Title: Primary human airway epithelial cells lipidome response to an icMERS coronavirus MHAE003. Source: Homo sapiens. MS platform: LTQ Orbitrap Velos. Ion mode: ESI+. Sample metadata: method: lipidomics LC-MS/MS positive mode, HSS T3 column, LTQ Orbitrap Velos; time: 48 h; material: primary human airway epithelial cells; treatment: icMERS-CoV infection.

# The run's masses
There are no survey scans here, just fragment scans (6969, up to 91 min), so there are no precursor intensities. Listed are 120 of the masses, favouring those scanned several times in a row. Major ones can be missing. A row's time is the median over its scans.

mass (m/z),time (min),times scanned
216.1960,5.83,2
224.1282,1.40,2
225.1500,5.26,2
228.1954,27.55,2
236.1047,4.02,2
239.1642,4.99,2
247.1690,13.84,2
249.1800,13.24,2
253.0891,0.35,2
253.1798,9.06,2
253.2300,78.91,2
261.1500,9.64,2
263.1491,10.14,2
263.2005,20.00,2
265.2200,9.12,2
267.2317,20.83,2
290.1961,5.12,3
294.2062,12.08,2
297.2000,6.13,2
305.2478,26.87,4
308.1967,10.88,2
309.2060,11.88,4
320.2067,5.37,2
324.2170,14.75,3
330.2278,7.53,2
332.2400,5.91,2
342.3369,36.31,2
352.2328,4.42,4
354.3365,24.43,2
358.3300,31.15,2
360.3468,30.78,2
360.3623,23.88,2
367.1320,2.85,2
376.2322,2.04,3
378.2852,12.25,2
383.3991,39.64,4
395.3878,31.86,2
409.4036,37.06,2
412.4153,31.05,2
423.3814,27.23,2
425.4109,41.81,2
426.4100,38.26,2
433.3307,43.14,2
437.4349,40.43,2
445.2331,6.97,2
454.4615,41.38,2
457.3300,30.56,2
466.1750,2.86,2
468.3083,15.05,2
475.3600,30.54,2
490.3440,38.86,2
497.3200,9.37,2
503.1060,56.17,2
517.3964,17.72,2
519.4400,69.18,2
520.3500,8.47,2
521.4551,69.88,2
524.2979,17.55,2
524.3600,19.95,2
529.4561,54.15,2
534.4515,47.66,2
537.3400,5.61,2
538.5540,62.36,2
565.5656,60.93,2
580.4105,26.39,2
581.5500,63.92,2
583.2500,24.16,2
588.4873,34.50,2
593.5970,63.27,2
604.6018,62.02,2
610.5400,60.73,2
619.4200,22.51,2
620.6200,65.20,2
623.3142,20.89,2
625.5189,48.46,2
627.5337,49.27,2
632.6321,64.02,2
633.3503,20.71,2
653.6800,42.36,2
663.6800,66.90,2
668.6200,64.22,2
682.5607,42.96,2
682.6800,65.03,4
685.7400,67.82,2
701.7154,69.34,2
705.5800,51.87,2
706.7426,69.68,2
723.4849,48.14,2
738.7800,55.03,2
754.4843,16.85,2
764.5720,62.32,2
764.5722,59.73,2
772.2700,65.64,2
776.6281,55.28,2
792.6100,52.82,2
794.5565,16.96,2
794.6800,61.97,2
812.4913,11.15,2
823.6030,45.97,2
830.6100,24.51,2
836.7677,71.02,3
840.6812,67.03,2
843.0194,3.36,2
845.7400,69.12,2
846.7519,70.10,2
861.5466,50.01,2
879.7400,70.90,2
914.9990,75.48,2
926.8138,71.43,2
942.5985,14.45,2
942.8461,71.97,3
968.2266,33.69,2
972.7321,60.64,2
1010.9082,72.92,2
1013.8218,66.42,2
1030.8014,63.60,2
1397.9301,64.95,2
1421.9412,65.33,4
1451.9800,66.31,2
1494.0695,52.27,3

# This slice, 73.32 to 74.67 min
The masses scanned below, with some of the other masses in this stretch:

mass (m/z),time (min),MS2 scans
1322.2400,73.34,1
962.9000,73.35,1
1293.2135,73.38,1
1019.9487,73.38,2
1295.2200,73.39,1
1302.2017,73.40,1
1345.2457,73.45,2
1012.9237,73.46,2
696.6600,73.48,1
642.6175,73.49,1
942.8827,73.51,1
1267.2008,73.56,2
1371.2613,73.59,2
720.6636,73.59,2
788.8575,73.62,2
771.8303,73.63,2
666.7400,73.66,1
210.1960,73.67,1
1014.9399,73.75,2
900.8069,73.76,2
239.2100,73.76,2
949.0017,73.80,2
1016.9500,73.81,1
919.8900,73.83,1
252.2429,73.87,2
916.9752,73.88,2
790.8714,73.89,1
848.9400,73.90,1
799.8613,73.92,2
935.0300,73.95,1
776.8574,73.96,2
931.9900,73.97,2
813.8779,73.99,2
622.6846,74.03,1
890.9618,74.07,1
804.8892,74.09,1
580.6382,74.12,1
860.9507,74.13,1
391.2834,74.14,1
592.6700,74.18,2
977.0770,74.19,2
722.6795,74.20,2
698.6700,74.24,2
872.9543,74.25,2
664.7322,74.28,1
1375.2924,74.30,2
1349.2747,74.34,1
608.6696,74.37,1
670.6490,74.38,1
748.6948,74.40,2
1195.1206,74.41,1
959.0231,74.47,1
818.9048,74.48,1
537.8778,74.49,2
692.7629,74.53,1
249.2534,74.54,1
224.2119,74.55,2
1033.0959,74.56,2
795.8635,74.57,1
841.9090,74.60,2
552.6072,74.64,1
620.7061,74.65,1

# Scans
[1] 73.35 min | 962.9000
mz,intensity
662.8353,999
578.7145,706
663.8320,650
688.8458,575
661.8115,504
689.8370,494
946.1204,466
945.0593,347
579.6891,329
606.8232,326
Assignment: Best ion formula, uncertain: C61H118NO6+. The selected precursor is its M+2 isotope peak.

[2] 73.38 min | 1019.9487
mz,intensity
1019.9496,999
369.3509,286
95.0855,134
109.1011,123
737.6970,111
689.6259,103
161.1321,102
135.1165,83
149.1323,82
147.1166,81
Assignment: Best ion formula, uncertain: C72H123O2+. A better scan would help confirm this. Confidence 0.73.
Structure candidates for C72H122O2 [M+H]+, most likely first: CC(C)CCCC(C)C1CCC2C3CC=C4CC(CCCCCCCCC=CCCCCCCCC(=O)OC5CCC6(C)C(=CCC7C6CCC6(C)C(C(C)CCCC(C)C)CCC76)C5)CCC4(C)C3CCC12C: 27%; none of these: 73%
Peak assignments: 1019.9496 precursor; 737.6970 C54H89+; 689.6259 C48H81O2+; 369.3509 C27H45+; 161.1321 C12H17+; 149.1323 C11H17+; 147.1166 C11H15+; 135.1165 C10H15+; 109.1011 C8H13+; 95.0855 C7H11+

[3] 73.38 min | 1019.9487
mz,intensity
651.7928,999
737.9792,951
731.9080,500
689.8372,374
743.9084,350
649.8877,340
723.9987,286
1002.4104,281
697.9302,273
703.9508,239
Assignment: Best ion formula, uncertain: C72H123O2+. A better scan would help confirm this. Some main peaks are unassigned, so the spectrum may be mixed.

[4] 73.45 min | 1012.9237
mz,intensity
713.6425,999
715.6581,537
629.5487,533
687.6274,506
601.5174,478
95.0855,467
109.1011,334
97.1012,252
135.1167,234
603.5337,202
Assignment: Lipid: TG 62:4 (C65H118O6, [M+NH4]+). Only the total of carbons and double bonds is known.
Peak assignments: 715.6581 C47H87O4+; 713.6425 C47H85O4+; 687.6274 C45H83O4+; 629.5487 C41H73O4+; 603.5337 C39H71O4+; 601.5174 C39H69O4+; 135.1167 C10H15+; 109.1011 C8H13+; 97.1012 C7H13+; 95.0855 C7H11+

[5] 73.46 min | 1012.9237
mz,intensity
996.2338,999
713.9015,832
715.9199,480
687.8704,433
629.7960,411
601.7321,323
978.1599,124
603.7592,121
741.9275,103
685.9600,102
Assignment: Best ion formula, uncertain: C65H122NO6+.

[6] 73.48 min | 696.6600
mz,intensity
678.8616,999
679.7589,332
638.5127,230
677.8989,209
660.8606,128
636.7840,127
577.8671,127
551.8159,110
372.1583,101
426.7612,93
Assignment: Reads as inorganic or metal-containing ion. Confidence 0.65.

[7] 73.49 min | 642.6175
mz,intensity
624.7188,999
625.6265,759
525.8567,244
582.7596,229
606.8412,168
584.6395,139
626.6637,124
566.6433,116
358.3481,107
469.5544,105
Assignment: Best ion formula, uncertain: C43H80NO2+.

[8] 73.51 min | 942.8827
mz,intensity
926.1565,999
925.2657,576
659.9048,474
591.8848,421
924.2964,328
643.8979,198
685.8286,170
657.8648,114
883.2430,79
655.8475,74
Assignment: Best ion formula, uncertain: C61H116NO5+. A better scan would help confirm this. Some main peaks are unassigned, so the spectrum may be mixed.

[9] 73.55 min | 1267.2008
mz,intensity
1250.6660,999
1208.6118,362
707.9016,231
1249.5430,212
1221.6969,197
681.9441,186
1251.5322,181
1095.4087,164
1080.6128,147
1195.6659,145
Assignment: Best ion formula, uncertain: C86H156NO4+. Another ion of the same compound would help confirm this. Some main peaks are unassigned, so the spectrum may be mixed.

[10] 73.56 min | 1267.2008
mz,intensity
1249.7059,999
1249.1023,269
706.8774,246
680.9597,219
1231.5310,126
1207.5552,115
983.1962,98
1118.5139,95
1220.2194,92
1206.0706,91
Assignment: Best ion formula, uncertain: C86H156NO4+. Another ion of the same compound would help confirm this. Some main peaks are unassigned, so the spectrum may be mixed.

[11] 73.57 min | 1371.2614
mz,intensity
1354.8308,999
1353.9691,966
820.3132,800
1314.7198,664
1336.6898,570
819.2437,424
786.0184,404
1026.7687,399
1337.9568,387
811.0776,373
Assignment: Best ion formula, uncertain: C94H164NO4+. Another ion of the same compound would help confirm this. Some main peaks are unassigned, so the spectrum may be mixed.

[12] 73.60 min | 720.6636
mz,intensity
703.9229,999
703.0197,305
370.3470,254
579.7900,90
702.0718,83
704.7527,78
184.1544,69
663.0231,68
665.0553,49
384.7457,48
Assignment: Best ion formula, uncertain: C49H86NO2+. A better scan would help confirm this.

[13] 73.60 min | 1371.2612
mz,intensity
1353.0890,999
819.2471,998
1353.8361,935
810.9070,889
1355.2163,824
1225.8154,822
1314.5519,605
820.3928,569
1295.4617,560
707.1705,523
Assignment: Best ion formula, uncertain: C94H164NO4+. Another ion of the same compound would help confirm this. Some main peaks are unassigned, so the spectrum may be mixed.

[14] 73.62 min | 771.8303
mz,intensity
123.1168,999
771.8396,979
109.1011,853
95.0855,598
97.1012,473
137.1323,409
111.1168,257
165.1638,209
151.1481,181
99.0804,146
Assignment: By mass alone: 165.1638 C12H21+, 151.1481 C11H19+, 137.1323 C10H17+, 123.1168 C9H15+, 111.1168 C8H15+, 109.1011 C8H13+, 99.0804 C6H11O+, 97.1012 C7H13+, 95.0855 C7H11+.

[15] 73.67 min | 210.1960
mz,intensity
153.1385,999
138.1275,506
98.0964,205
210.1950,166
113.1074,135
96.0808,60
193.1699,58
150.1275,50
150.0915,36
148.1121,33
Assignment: C12H24N3+; most likely C12H23N3 as [M+H]+. No structure assigned. Confidence 0.85.
Peak assignments: 210.1950 precursor; 193.1699 C12H21N2+ (loss of NH3); 153.1385 C9H17N2+ (loss of C3H7N); 150.1275 C10H16N+ (loss of C2H8N2); 138.1275 C9H16N+ (loss of C3H8N2); 113.1074 C6H13N2+ (loss of C6H11N); 98.0964 C6H12N+; 96.0808 C6H10N+

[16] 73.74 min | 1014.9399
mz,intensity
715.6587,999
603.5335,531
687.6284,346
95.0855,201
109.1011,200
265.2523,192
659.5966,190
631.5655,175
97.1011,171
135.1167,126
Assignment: Lipid: TG 62:3 (C65H120O6, [M+NH4]+).
Peak assignments: 715.6587 C47H87O4+; 687.6284 C45H83O4+; 659.5966 C43H79O4+; 631.5655 C41H75O4+; 603.5335 C39H71O4+; 265.2523 C18H33O+; 135.1167 C10H15+; 109.1011 C8H13+; 97.1011 C7H13+; 95.0855 C7H11+

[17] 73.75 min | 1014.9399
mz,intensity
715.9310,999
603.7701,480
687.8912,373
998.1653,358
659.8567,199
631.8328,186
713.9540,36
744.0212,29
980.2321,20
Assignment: Best ion formula, uncertain: C65H124NO6+. Some main peaks are unassigned, so the spectrum may be mixed.

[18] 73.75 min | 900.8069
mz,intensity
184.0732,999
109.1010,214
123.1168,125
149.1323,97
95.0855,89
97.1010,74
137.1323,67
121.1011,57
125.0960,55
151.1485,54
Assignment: By mass alone: 151.1485 C11H19+, 149.1323 C11H17+, 137.1323 C10H17+, 125.0960 C8H13O+, 123.1168 C9H15+, 121.1011 C9H13+, 109.1010 C8H13+, 97.1010 C7H13+, 95.0855 C7H11+.

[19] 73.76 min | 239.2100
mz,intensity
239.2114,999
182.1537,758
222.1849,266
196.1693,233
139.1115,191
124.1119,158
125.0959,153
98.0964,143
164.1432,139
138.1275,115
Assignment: C14H27N2O+; most likely C14H26N2O as [M+H]+. No structure assigned. Confidence 0.71.
Peak assignments: 239.2114 precursor; 222.1849 C14H24NO+ (loss of NH3); 196.1693 C12H22NO+ (loss of C2H5N); 182.1537 C11H20NO+ (loss of C3H7N); 164.1432 C11H18N+ (loss of C3H9NO); 139.1115 C9H15O+; 138.1275 C9H16N+; 125.0959 C8H13O+; 124.1119 C8H14N+; 98.0964 C6H12N+

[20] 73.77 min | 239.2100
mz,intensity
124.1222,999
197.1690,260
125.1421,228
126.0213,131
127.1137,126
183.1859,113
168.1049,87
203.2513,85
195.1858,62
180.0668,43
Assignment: Ion formula C14H27N2O+; adduct and structure open. A better scan would help confirm this. Some main peaks are unassigned, so the spectrum may be mixed.

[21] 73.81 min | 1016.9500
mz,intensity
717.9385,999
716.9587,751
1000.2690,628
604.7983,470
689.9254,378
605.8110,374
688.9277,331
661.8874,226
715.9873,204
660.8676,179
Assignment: Best ion formula, uncertain: C65H124NO6+. The selected precursor is its M+2 isotope peak.

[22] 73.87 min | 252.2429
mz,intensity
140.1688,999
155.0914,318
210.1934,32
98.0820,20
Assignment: Ion formula C15H30N3+; adduct and structure open. A better scan would help confirm this. Some main peaks are unassigned, so the spectrum may be mixed.

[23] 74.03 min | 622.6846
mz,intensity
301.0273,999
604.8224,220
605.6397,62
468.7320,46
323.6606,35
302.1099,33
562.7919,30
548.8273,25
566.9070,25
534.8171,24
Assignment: Best ion formula, uncertain: C42H88NO+. A better scan would help confirm this.

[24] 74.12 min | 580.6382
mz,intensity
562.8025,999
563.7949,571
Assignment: Ion formula C39H82NO+; adduct and structure open. A better scan would help confirm this.

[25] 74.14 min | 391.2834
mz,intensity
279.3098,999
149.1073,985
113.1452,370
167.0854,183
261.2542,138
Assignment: Best ion formula, uncertain: C24H39O4+. A better scan would help confirm this. Some main peaks are unassigned, so the spectrum may be mixed.

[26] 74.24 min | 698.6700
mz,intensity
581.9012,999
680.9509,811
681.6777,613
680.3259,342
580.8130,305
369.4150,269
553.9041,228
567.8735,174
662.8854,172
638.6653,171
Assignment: Reads as inorganic or metal-containing ion. Confidence 0.65.

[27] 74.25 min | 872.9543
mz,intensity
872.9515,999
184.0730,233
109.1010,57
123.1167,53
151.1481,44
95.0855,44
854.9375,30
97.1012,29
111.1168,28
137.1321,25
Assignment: By mass alone: 151.1481 C11H19+, 137.1321 C10H17+, 123.1167 C9H15+, 111.1168 C8H15+, 109.1010 C8H13+, 97.1012 C7H13+, 95.0855 C7H11+.

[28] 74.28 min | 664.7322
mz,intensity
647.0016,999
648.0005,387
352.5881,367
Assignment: Reads as inorganic or metal-containing ion. A better scan would help confirm this. Confidence 0.78.

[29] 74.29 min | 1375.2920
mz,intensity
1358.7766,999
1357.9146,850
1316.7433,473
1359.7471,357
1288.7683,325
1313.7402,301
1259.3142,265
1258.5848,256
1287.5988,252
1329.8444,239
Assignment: Best ion formula, uncertain: C94H168NO4+. Another ion of the same compound would help confirm this.

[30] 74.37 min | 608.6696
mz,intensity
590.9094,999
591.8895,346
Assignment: Best ion formula, uncertain: C41H86NO+. A better scan would help confirm this.

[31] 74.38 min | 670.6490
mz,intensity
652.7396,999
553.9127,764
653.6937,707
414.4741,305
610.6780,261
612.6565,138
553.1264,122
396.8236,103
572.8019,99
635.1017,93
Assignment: Best ion formula, uncertain: C45H84NO2+. A better scan would help confirm this.

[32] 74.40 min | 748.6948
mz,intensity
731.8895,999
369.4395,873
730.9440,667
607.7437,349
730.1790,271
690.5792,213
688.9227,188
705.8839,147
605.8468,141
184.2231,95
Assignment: Best ion formula, uncertain: C51H90NO2+.

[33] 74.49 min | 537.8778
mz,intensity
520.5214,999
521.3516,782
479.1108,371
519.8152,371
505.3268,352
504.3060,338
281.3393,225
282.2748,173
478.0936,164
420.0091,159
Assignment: Reads as inorganic or metal-containing ion. A better scan would help confirm this. Confidence 0.78.

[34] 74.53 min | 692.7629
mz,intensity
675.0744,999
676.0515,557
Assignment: Reads as inorganic or metal-containing ion. A better scan would help confirm this. Confidence 0.78.

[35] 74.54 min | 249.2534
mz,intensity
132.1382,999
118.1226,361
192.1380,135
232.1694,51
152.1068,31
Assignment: By mass alone: 132.1382 C7H18NO+, 118.1226 C6H16NO+.

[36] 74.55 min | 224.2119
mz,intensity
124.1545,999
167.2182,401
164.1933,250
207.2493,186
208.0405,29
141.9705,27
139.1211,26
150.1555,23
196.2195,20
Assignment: Ion formula C13H26N3+; adduct and structure open. A better scan would help confirm this. Some main peaks are unassigned, so the spectrum may be mixed.

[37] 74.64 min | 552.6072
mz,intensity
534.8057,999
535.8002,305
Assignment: Reads as inorganic or metal-containing ion. A better scan would help confirm this. Confidence 0.78.

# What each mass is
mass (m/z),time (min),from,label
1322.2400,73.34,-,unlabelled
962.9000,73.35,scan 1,perhaps an isotope peak of C61H118NO6+
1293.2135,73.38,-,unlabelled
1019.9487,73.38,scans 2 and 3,tentatively C72H123O2+
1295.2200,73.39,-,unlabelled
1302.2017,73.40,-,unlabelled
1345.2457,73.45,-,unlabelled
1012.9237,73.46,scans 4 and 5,"TG 62:4, C65H118O6 [M+NH4]+"
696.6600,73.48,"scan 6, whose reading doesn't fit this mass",unlabelled
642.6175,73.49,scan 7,tentatively C43H80NO2+
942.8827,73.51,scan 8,tentatively C61H116NO5+ (the spectrum may be mixed)
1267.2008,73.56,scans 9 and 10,tentatively C86H156NO4+ (the spectrum may be mixed)
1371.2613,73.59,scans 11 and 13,tentatively C94H164NO4+ (the spectrum may be mixed)
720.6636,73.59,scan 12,tentatively C49H86NO2+
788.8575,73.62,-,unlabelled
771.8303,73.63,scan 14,unlabelled
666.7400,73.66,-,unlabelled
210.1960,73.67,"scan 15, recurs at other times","probably C12H23N3 [M+H]+ (perhaps background, or a peak's tail)"
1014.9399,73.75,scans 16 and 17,"TG 62:3, C65H120O6 [M+NH4]+"
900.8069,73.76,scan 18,unlabelled
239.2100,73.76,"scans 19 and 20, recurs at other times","probably C14H26N2O [M+H]+ (perhaps background, or a peak's tail)"
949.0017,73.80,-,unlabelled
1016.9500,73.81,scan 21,perhaps an isotope peak of C65H124NO6+
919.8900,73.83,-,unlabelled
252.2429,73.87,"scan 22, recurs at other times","probably C15H30N3+ (the spectrum may be mixed) (perhaps background, or a peak's tail)"
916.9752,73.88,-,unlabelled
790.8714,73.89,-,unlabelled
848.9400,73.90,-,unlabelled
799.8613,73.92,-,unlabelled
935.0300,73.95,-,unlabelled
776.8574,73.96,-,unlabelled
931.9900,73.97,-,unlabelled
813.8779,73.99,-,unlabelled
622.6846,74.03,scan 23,tentatively C42H88NO+
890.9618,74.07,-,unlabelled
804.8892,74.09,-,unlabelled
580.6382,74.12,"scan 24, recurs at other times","probably C39H82NO+ (perhaps background, or a peak's tail)"
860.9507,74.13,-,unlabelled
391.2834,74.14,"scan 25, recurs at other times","tentatively C24H39O4+ (the spectrum may be mixed) (perhaps background, or a peak's tail)"
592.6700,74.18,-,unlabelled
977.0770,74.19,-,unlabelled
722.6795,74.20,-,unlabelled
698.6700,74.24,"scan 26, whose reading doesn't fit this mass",unlabelled
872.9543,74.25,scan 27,unlabelled
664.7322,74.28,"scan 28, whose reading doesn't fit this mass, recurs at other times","unlabelled (perhaps background, or a peak's tail)"
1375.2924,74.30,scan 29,tentatively C94H168NO4+
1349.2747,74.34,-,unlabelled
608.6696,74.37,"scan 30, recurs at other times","tentatively C41H86NO+ (perhaps background, or a peak's tail)"
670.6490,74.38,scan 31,tentatively C45H84NO2+
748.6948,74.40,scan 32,tentatively C51H90NO2+
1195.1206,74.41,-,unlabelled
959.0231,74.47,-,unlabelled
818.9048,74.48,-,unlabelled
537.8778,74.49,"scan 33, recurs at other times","probably an inorganic or metal-containing ion (perhaps background, or a peak's tail)"
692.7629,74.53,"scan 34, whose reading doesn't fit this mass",unlabelled
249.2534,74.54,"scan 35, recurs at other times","unlabelled (perhaps background, or a peak's tail)"
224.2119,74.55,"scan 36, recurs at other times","probably C13H26N3+ (the spectrum may be mixed) (perhaps background, or a peak's tail)"
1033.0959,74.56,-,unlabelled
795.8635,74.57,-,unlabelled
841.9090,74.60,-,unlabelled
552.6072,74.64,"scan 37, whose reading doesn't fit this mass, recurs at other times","unlabelled (perhaps background, or a peak's tail)"
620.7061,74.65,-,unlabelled